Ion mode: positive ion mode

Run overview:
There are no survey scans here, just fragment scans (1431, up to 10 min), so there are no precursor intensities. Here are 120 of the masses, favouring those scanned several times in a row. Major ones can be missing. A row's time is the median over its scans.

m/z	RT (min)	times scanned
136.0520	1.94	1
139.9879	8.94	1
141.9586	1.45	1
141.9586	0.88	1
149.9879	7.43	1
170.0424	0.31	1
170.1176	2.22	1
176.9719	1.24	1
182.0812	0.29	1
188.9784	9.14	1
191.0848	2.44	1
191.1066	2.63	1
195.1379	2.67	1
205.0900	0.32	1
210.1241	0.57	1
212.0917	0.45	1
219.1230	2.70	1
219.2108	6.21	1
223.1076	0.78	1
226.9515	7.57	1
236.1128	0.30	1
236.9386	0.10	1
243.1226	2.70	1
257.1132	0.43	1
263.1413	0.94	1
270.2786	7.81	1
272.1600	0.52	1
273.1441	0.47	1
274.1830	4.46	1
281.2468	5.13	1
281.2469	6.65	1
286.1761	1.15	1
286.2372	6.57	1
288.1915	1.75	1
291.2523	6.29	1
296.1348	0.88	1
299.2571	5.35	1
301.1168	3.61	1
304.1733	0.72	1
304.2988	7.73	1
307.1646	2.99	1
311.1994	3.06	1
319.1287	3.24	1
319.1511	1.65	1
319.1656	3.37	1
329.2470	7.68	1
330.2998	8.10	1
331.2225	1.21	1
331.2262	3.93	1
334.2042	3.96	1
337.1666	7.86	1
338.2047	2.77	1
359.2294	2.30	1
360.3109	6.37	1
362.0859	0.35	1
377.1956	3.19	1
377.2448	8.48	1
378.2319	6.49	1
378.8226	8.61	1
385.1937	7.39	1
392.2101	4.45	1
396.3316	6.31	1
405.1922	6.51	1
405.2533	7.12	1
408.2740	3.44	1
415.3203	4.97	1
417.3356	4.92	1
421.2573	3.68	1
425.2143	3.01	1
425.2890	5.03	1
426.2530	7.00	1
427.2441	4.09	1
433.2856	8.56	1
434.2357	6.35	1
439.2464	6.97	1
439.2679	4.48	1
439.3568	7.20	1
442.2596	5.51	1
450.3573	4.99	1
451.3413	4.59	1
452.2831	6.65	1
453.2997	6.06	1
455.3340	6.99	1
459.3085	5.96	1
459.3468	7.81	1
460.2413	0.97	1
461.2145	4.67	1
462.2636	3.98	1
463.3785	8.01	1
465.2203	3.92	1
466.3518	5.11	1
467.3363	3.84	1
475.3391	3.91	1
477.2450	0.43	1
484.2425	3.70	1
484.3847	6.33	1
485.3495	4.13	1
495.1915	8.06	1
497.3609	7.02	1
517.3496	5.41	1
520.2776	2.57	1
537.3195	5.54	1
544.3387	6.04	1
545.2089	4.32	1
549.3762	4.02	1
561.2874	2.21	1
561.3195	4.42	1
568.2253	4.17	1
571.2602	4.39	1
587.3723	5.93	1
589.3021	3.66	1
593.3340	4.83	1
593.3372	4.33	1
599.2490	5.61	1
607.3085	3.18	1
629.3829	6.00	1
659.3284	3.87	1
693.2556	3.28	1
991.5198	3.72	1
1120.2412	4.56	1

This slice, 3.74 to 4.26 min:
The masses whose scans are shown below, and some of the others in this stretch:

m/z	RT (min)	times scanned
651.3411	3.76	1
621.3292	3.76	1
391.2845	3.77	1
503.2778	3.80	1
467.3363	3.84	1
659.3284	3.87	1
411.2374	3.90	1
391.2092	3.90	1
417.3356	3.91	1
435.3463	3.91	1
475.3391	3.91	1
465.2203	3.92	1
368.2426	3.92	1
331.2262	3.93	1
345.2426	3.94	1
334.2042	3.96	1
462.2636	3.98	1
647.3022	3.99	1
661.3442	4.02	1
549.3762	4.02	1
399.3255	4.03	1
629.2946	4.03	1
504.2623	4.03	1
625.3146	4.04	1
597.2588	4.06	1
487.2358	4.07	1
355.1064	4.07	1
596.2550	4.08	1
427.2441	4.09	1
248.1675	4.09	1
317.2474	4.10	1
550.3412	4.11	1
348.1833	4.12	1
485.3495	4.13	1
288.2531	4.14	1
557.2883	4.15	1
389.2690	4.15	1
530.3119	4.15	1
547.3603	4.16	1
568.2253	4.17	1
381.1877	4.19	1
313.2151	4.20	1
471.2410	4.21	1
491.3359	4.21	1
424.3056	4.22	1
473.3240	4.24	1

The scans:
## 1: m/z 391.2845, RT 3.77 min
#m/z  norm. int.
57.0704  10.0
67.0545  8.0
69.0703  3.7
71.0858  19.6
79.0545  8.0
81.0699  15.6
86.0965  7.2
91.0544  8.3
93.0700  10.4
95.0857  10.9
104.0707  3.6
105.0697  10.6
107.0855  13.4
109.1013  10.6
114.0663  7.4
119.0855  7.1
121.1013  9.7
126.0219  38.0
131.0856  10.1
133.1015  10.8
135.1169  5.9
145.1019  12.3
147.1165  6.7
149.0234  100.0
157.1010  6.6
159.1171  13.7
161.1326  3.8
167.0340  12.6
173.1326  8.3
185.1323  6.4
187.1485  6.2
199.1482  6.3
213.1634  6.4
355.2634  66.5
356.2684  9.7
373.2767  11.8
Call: The ion is C24H39O4+. Confidence 1.00. Likely class: Steroids and steroid derivatives.
Ranked candidates for C24H38O4 [M+H]+:
  CC(CCC(=O)O)C1CCC2C3CC(=O)C4CC(O)CCC4(C)C3CCC12C: 0.11
  3beta-Hydroxy-11-oxo-5beta-cholan-24-oic Acid, CC(CCC(=O)O)C1CCC2C3CCC4CC(O)CCC4(C)C3C(=O)CC12C: 0.06
  3beta,7beta-Dihydroxychol-5-en-24-oic Acid, CC(CCC(=O)O)C1CCC2C3C(O)C=C4CC(O)CCC4(C)C3CCC12C: 0.06
  3alpha,12beta-Dihydroxy-5beta-chol-9(11)-en-24-oic Acid, CC(CCC(=O)O)C1CCC2C3CCC4CC(O)CCC4(C)C3=CC(O)C12C: 0.05
  CC(CCC(=O)O)C1CCC2C3C4OC4C4CC(O)CCC4(C)C3CCC12C: 0.03
  other: 0.69
Annotated peaks:
  57.0704 = C4H9+
  67.0545 = C5H7+
  71.0858 = C5H11+
  79.0545 = C6H7+
  81.0699 = C6H9+
  91.0544 = C7H7+
  93.0700 = C7H9+
  95.0857 = C7H11+
  105.0697 = C8H9+
  107.0855 = C8H11+
  109.1013 = C8H13+
  119.0855 = C9H11+
  121.1013 = C9H13+
  131.0856 = C10H11+
  133.1015 = C10H13+
  135.1169 = C10H15+
  145.1019 = C11H13+
  147.1165 = C11H15+
  149.0234 = C8H5O3+
  157.1010 = C12H13+
  159.1171 = C12H15+
  167.0340 = C8H7O4+
  173.1326 = C13H17+
  185.1323 = C14H17+
  187.1485 = C14H19+
  199.1482 = C15H19+
  213.1634 = C16H21+
  355.2634 = C24H35O2+ (2 H2O lost)

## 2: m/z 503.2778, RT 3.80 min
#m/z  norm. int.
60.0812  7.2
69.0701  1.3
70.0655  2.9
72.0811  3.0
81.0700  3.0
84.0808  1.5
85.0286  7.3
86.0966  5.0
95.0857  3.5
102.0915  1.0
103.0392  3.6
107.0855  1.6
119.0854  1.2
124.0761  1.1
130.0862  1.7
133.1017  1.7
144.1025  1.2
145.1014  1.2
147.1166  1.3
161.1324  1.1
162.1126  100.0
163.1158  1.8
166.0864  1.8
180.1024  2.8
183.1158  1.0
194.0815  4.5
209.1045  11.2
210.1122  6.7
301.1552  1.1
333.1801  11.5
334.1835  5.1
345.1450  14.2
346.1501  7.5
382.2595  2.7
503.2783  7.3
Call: Low-mass fragments fit 162.1126 C7H16NO3+, 85.0286 C4H5O2+, 60.0812 C3H10N+.

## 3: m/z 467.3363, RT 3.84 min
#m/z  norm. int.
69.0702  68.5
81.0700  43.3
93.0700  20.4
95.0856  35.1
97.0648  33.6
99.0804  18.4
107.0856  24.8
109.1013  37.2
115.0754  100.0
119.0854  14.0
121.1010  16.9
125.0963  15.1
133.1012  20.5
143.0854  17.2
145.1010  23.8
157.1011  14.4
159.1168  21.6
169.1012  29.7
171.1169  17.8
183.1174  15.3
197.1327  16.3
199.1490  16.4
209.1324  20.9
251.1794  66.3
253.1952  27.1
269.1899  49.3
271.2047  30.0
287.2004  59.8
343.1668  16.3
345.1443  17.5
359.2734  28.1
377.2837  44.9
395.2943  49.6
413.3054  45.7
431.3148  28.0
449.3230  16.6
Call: Neutral losses: 2 H2O to 431.3148, 3 H2O to 413.3054. Low-mass fragments fit 171.1169 C13H15+, 169.1012 C13H13+, 159.1168 C12H15+, 157.1011 C12H13+, 145.1010 C11H13+, 143.0854 C11H11+, 133.1012 C10H13+, 125.0963 C8H13O+, 121.1010 C9H13+, 119.0854 C9H11+, 115.0754 C6H11O2+, 109.1013 C8H13+, 107.0856 C8H11+, 95.0856 C7H11+, 93.0700 C7H9+, 81.0700 C6H9+, 69.0702 C5H9+. Candidate ion formulas, none certain: C28H43N4O2+, score 0.14.

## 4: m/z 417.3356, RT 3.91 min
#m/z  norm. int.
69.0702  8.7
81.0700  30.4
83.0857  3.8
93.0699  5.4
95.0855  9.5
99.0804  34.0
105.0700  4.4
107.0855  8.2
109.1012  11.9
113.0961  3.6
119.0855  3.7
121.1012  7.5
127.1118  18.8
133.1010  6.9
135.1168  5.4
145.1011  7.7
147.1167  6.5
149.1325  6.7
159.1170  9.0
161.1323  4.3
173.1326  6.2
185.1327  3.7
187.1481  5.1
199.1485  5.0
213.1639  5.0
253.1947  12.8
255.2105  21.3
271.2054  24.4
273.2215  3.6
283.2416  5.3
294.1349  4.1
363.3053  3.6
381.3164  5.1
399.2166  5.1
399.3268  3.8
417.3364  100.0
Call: The ion is C27H45O3+. Confidence 1.00. Likely class: Steroids and steroid derivatives.
Annotated peaks:
  69.0702 = C5H9+
  81.0700 = C6H9+
  83.0857 = C6H11+
  93.0699 = C7H9+
  95.0855 = C7H11+
  99.0804 = C6H11O+
  105.0700 = C8H9+
  107.0855 = C8H11+
  109.1012 = C8H13+
  113.0961 = C7H13O+
  119.0855 = C9H11+
  121.1012 = C9H13+
  127.1118 = C8H15O+
  133.1010 = C10H13+
  135.1168 = C10H15+
  145.1011 = C11H13+
  147.1167 = C11H15+
  149.1325 = C11H17+
  159.1170 = C12H15+
  161.1323 = C12H17+
  173.1326 = C13H17+
  185.1327 = C14H17+
  187.1481 = C14H19+
  199.1485 = C15H19+
  213.1639 = C16H21+
  255.2105 = C19H27+
  271.2054 = C19H27O+
  273.2215 = C19H29O+
  283.2416 = C21H31+
  363.3053 = C27H39+ (3 H2O lost)
  381.3164 = C27H41O+ (2 H2O lost)
  399.3268 = C27H43O2+ (H2O lost)
  417.3364 = C27H45O3+ (precursor)

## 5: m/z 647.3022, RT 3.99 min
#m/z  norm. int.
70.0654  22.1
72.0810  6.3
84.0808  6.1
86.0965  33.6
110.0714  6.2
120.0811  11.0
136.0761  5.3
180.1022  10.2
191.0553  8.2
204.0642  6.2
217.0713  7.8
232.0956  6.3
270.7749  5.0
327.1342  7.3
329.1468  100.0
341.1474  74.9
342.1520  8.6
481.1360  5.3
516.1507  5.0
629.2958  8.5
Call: Low-mass fragments fit 136.0761 C8H10NO+, 120.0811 C8H10N+, 86.0965 C5H12N+, 84.0808 C5H10N+, 72.0810 C4H10N+, 70.0654 C4H8N+.

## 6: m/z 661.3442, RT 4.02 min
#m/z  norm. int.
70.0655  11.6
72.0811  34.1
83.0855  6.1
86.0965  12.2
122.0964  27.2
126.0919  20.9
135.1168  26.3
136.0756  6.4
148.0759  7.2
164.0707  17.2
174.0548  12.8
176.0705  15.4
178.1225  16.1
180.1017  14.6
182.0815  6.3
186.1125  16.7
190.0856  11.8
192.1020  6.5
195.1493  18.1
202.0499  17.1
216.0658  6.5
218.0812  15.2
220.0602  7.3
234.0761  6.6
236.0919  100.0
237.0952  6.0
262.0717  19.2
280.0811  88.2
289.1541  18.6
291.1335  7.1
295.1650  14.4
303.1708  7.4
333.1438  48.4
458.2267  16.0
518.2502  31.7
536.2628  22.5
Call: Low-mass fragments fit 135.1168 C10H15+, 126.0919 C7H12NO+, 122.0964 C8H12N+, 86.0965 C5H12N+, 83.0855 C6H11+, 72.0811 C4H10N+, 70.0655 C4H8N+.

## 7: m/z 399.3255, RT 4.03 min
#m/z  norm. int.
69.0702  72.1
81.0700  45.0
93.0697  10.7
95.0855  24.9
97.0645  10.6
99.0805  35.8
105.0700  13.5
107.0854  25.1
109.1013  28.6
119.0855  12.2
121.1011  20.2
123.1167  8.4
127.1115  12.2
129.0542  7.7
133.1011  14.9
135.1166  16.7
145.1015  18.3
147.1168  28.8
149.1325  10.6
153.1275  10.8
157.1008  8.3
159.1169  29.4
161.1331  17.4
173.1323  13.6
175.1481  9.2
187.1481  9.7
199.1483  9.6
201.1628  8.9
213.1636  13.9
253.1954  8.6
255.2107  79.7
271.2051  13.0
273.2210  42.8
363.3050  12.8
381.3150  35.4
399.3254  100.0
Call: The ion is C27H43O2+. Confidence 1.00.
Annotated peaks:
  69.0702 = C5H9+
  81.0700 = C6H9+
  93.0697 = C7H9+
  95.0855 = C7H11+
  97.0645 = C6H9O+
  99.0805 = C6H11O+
  105.0700 = C8H9+
  107.0854 = C8H11+
  109.1013 = C8H13+
  119.0855 = C9H11+
  121.1011 = C9H13+
  123.1167 = C9H15+
  127.1115 = C8H15O+
  133.1011 = C10H13+
  135.1166 = C10H15+
  145.1015 = C11H13+
  147.1168 = C11H15+
  149.1325 = C11H17+
  153.1275 = C10H17O+
  157.1008 = C12H13+
  159.1169 = C12H15+
  161.1331 = C12H17+
  173.1323 = C13H17+
  175.1481 = C13H19+
  187.1481 = C14H19+
  199.1483 = C15H19+
  201.1628 = C15H21+
  213.1636 = C16H21+
  253.1954 = C19H25+
  255.2107 = C19H27+
  271.2051 = C19H27O+
  273.2210 = C19H29O+
  363.3050 = C27H39+ (2 H2O lost)
  381.3150 = C27H41O+ (H2O lost)
  399.3254 = C27H43O2+ (precursor)

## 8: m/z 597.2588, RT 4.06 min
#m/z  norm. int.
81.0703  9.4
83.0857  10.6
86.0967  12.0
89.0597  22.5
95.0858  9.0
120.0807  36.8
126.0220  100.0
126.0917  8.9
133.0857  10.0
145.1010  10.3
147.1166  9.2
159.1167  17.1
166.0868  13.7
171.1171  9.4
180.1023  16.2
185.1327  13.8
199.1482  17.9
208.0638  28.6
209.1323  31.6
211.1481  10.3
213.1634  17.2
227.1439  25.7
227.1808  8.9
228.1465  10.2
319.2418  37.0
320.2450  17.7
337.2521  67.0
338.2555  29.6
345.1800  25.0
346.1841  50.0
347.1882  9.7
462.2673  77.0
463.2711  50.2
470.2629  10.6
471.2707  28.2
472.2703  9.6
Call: Tentatively 3-Sulfocholyltaurine, CC(CCC(=O)NCCS(=O)(=O)O)C1CCC2C3C(O)CC4CC(OS(=O)(=O)O)CCC4(C)C3CC(O)C12C or a related isomer (C26H45NO10S2, [M+H]+). Confidence 0.51. Likely class: Steroids and steroid derivatives. The selected precursor is its M+1 isotope peak.

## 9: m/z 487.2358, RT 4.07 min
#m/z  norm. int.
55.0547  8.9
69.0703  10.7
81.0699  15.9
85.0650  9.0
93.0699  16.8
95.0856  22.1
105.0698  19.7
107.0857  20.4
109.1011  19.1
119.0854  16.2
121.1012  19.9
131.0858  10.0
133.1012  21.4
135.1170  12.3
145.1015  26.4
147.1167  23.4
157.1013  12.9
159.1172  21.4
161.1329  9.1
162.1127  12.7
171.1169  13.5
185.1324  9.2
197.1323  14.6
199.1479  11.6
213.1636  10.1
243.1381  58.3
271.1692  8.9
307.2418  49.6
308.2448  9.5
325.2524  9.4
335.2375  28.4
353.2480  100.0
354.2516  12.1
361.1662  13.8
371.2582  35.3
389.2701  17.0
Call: Likely formula C24H38O8S ([M+H]+, ion C24H39O8S+). Confidence 0.91. Likely class: Steroids and steroid derivatives.
Annotated peaks:
  55.0547 = C4H7+
  69.0703 = C5H9+
  81.0699 = C6H9+
  85.0650 = C5H9O+
  93.0699 = C7H9+
  95.0856 = C7H11+
  105.0698 = C8H9+
  107.0857 = C8H11+
  109.1011 = C8H13+
  119.0854 = C9H11+
  121.1012 = C9H13+
  131.0858 = C10H11+
  133.1012 = C10H13+
  135.1170 = C10H15+
  145.1015 = C11H13+
  147.1167 = C11H15+
  157.1013 = C12H13+
  159.1172 = C12H15+
  161.1329 = C12H17+
  171.1169 = C13H15+
  185.1324 = C14H17+
  197.1323 = C15H17+
  199.1479 = C15H19+
  213.1636 = C16H21+
  243.1381 = C16H19O2+
  271.1692 = C18H23O2+
  307.2418 = C23H31+
  325.2524 = C23H33O+
  361.1662 = C17H29O6S+
  389.2701 = C24H37O4+ (H2O4S lost)

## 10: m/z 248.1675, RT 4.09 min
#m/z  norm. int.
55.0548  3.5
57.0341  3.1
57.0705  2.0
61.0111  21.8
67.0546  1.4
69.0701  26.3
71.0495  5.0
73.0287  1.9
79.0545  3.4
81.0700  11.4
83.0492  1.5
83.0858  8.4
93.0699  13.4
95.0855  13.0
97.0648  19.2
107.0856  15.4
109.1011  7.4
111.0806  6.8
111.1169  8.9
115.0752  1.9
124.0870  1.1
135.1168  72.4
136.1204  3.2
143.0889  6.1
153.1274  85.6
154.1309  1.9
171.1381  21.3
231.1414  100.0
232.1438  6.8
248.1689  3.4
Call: The ion is C12H26NO2S+. Confidence 0.98.
Annotated peaks:
  61.0111 = C2H5S+
  69.0701 = C5H9+
  71.0495 = C4H7O+
  81.0700 = C6H9+
  83.0858 = C6H11+
  93.0699 = C7H9+
  95.0855 = C7H11+
  97.0648 = C6H9O+
  107.0856 = C8H11+
  109.1011 = C8H13+
  111.0806 = C7H11O+
  111.1169 = C8H15+
  135.1168 = C10H15+
  143.0889 = C8H15S+
  153.1274 = C10H17O+
  171.1381 = C10H19O2+ (C2H7NS lost)
  231.1414 = C12H23O2S+ (NH3 lost)
  248.1689 = C12H26NO2S+ (precursor)

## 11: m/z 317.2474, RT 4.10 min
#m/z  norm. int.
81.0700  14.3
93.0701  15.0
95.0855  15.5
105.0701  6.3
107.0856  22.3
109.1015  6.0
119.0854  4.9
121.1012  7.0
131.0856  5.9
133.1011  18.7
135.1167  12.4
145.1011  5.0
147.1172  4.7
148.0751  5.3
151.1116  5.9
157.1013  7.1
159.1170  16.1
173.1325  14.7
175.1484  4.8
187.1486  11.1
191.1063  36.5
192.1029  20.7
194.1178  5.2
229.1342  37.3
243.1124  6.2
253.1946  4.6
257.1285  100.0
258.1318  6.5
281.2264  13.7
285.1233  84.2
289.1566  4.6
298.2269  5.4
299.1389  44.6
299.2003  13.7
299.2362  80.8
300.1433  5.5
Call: Likely formula C21H32O2 ([M+H]+, ion C21H33O2+). Some main peaks are unassigned, so the spectrum may be mixed.

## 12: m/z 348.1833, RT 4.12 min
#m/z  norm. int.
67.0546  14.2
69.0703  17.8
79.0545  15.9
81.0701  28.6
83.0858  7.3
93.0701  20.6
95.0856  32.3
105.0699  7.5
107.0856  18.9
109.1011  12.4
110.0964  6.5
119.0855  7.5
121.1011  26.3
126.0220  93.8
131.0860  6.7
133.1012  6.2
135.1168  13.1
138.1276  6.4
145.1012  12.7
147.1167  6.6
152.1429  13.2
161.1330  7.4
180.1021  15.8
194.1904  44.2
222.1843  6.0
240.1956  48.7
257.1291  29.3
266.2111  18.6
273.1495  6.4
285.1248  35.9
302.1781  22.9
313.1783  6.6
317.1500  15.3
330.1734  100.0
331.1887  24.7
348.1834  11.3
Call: Ion formula probably C16H30NO5S+. Confidence 0.71.
Annotated peaks:
  67.0546 = C5H7+
  69.0703 = C5H9+
  79.0545 = C6H7+
  81.0701 = C6H9+
  83.0858 = C6H11+
  93.0701 = C7H9+
  95.0856 = C7H11+
  105.0699 = C8H9+
  107.0856 = C8H11+
  109.1011 = C8H13+
  110.0964 = C7H12N+
  119.0855 = C9H11+
  121.1011 = C9H13+
  126.0220 = C2H8NO3S+
  131.0860 = C10H11+
  133.1012 = C10H13+
  135.1168 = C10H15+
  138.1276 = C9H16N+
  145.1012 = C11H13+
  147.1167 = C11H15+
  152.1429 = C10H18N+
  161.1330 = C12H17+
  180.1021 = C10H14NO2+
  194.1904 = C13H24N+
  222.1843 = C14H24NO+
  240.1956 = C14H26NO2+
  266.2111 = C16H28NO2+ (H2O3S lost)
  302.1781 = C15H28NO3S+ (CH2O2 lost)
  330.1734 = C16H28NO4S+ (H2O lost)
  348.1834 = C16H30NO5S+ (precursor)

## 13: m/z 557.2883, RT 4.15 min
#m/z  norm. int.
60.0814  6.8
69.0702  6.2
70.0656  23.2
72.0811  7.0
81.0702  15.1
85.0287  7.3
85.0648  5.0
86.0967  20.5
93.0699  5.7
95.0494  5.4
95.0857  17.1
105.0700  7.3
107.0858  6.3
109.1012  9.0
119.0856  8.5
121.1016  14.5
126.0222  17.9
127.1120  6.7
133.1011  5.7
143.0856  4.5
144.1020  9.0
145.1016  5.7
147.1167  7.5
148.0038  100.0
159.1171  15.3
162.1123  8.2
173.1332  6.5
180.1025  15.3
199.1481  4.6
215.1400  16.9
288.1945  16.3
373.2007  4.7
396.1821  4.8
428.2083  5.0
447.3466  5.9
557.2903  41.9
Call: Likely formula C25H46N2O8S ([M+Na]+, ion C25H46N2NaO8S+). This ion alone may not settle the call. Confidence 0.74.
Annotated peaks:
  60.0814 = C3H10N+
  69.0702 = C5H9+
  70.0656 = C4H8N+
  72.0811 = C4H10N+
  81.0702 = C6H9+
  85.0287 = C4H5O2+
  85.0648 = C5H9O+
  86.0967 = C5H12N+
  93.0699 = C7H9+
  95.0494 = C6H7O+
  95.0857 = C7H11+
  105.0700 = C8H9+
  107.0858 = C8H11+
  109.1012 = C8H13+
  119.0856 = C9H11+
  121.1016 = C9H13+
  126.0222 = C2H8NO3S+
  127.1120 = C8H15O+
  133.1011 = C10H13+
  143.0856 = C11H11+
  144.1020 = C7H14NO2+
  145.1016 = C11H13+
  147.1167 = C11H15+
  159.1171 = C12H15+
  162.1123 = C7H16NO3+
  173.1332 = C13H17+
  180.1025 = C10H14NO2+
  199.1481 = C15H19+
  396.1821 = C18H31NNaO5S+
  557.2903 = C25H46N2NaO8S+ (precursor)

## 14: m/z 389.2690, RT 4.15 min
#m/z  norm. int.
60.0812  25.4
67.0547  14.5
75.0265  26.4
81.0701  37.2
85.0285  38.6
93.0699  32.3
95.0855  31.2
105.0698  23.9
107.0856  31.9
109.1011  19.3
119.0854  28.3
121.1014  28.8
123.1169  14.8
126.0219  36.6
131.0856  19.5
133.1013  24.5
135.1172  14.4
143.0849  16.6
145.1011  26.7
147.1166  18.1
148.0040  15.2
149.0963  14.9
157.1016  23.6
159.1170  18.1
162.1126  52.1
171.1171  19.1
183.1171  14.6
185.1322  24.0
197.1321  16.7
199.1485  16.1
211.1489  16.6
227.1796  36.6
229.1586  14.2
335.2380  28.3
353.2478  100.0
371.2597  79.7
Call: The ion is C24H37O4+. Confidence 1.00.
Annotated peaks:
  67.0547 = C5H7+
  81.0701 = C6H9+
  85.0285 = C4H5O2+
  93.0699 = C7H9+
  95.0855 = C7H11+
  105.0698 = C8H9+
  107.0856 = C8H11+
  109.1011 = C8H13+
  119.0854 = C9H11+
  121.1014 = C9H13+
  123.1169 = C9H15+
  131.0856 = C10H11+
  133.1013 = C10H13+
  135.1172 = C10H15+
  143.0849 = C11H11+
  145.1011 = C11H13+
  147.1166 = C11H15+
  149.0963 = C10H13O+
  157.1016 = C12H13+
  159.1170 = C12H15+
  171.1171 = C13H15+
  183.1171 = C14H15+
  185.1322 = C14H17+
  197.1321 = C15H17+
  199.1485 = C15H19+
  211.1489 = C16H19+
  227.1796 = C17H23+
  229.1586 = C16H21O+
  335.2380 = C24H31O+ (3 H2O lost)
  353.2478 = C24H33O2+ (2 H2O lost)
  371.2597 = C24H35O3+ (H2O lost)

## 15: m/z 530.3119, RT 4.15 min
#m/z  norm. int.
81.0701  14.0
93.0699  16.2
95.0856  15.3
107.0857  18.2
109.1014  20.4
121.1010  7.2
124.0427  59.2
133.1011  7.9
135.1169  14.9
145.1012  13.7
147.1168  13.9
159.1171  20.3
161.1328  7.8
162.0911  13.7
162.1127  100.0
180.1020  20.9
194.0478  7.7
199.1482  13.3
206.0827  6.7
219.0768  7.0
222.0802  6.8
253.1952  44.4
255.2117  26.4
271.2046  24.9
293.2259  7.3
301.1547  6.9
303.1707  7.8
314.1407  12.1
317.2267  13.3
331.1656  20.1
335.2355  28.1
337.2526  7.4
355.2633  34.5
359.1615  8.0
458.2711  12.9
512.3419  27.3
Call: Likely formula C27H47NO7S ([M+H]+, ion C27H48NO7S+). Confidence 0.83. Likely class: Steroids and steroid derivatives. A better scan would help confirm this.
Annotated peaks:
  81.0701 = C6H9+
  93.0699 = C7H9+
  95.0856 = C7H11+
  107.0857 = C8H11+
  109.1014 = C8H13+
  121.1010 = C9H13+
  124.0427 = C3H10NO2S+
  133.1011 = C10H13+
  135.1169 = C10H15+
  145.1012 = C11H13+
  147.1168 = C11H15+
  159.1171 = C12H15+
  161.1328 = C12H17+
  162.0911 = C10H12NO+
  162.1127 = C7H16NO3+
  180.1020 = C10H14NO2+
  194.0478 = C6H12NO4S+
  199.1482 = C15H19+
  222.0802 = C8H16NO4S+
  253.1952 = C19H25+
  255.2117 = C19H27+
  271.2046 = C19H27O+
  314.1407 = C15H24NO4S+
  317.2267 = C24H29+
  335.2355 = C24H31O+
  337.2526 = C24H33O+
  355.2633 = C24H35O2+
  458.2711 = C27H40NO3S+

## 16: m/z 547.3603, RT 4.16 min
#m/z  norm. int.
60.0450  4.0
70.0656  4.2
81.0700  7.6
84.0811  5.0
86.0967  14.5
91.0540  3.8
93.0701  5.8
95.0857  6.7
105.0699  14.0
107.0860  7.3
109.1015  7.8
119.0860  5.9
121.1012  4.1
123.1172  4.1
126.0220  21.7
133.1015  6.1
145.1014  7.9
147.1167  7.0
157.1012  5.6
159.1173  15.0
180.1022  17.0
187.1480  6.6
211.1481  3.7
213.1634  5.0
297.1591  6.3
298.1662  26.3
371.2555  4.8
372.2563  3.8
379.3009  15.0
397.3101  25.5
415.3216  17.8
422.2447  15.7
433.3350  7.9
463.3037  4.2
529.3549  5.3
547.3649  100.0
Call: Low-mass fragments fit 159.1173 C12H15+, 157.1012 C12H13+, 147.1167 C11H15+, 145.1014 C11H13+, 133.1015 C10H13+, 123.1172 C9H15+, 121.1012 C9H13+, 119.0860 C9H11+, 109.1015 C8H13+, 107.0860 C8H11+, 105.0699 C8H9+, 95.0857 C7H11+, 93.0701 C7H9+, 91.0540 C7H7+, 86.0967 C5H12N+, 84.0811 C5H10N+, 81.0700 C6H9+, 70.0656 C4H8N+, 60.0450 C2H6NO+.

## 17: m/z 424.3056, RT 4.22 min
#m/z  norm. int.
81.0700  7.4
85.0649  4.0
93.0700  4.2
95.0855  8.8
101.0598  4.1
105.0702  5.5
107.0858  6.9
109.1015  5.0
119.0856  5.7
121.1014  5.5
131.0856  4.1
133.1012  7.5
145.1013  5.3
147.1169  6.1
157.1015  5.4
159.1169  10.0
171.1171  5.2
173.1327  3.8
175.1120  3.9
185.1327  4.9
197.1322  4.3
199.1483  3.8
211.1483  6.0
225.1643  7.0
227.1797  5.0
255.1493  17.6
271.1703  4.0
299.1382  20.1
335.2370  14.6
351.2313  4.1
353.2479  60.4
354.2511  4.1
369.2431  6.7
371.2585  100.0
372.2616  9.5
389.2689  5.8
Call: Tentative: 3-Dehydrocholic acid (C24H38O5, [M+NH4]+), CC(CCC(=O)O)C1CCC2C3C(O)CC4CC(=O)CCC4(C)C3CC(O)C12C, or a close isomer. Compound class: Lipids and lipid-like molecules / Steroids and steroid derivatives.
Annotated peaks:
  81.0700 = C6H9+
  93.0700 = C7H9+
  95.0855 = C7H11+
  105.0702 = C8H9+
  107.0858 = C8H11+
  119.0856 = C9H11+
  121.1014 = C9H13+
  131.0856 = C10H11+
  133.1012 = C10H13+
  145.1013 = C11H13+
  147.1169 = C11H15+
  157.1015 = C12H13+
  159.1169 = C12H15+
  171.1171 = C13H15+
  173.1327 = C13H17+
  185.1327 = C14H17+
  197.1322 = C15H17+
  199.1483 = C15H19+
  211.1483 = C16H19+
  335.2370 = C24H31O+
  353.2479 = C24H33O2+
  371.2585 = C24H35O3+ (2 H2O + NH3 lost)

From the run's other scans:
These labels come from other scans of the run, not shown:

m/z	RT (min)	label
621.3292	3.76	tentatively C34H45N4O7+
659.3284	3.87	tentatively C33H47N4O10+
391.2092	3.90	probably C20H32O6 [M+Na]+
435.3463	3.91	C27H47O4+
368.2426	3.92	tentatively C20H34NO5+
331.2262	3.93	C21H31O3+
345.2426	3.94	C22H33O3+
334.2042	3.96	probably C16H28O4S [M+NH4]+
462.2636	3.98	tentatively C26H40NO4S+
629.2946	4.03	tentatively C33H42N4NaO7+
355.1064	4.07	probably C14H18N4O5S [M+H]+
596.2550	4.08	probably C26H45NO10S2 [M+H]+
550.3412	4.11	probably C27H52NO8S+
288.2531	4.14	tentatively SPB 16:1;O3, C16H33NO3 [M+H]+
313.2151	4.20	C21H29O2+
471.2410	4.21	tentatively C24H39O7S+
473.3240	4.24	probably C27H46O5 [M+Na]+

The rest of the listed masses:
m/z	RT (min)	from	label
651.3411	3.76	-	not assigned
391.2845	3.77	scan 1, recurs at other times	C24H39O4+ (perhaps background, or a peak's tail)
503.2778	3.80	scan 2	not assigned
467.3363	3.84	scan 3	not assigned
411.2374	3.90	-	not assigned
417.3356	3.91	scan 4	C27H45O3+
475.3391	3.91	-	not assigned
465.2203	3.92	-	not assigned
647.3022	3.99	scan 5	not assigned
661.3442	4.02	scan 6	not assigned
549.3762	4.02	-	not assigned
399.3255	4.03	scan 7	C27H43O2+
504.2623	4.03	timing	probably [M+NH4]+ of the molecule that gives 487.2358 (C24H38O8S)
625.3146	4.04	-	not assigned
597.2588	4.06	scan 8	perhaps an isotope peak of C26H46NO10S2+
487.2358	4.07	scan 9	probably C24H38O8S [M+H]+
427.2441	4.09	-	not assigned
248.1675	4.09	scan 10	C12H26NO2S+
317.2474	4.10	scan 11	probably C21H32O2 [M+H]+ (the spectrum may be mixed)
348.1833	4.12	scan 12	tentatively C16H30NO5S+
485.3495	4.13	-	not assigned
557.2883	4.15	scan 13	probably C25H46N2O8S [M+Na]+
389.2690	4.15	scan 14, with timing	probably [M+H-H2O]+ of the molecule that gives 424.3056 (tentatively 3-Dehydrocholic acid or an isomer)
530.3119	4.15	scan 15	probably C27H47NO7S [M+H]+
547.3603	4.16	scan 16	not assigned
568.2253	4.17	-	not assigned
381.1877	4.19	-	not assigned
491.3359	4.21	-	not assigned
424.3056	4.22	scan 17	tentatively 3-Dehydrocholic acid or an isomer, C24H38O5 [M+NH4]+

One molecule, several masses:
- At 4.07 min, 2 masses probably come from one molecule, C24H38O8S: 487.2358 [M+H]+ and 504.2623 [M+NH4]+.
- At 4.22 min, 2 masses probably come from one molecule, tentatively 3-Dehydrocholic acid or an isomer (C24H38O5): 424.3056 [M+NH4]+ and 389.2690 [M+H-H2O]+.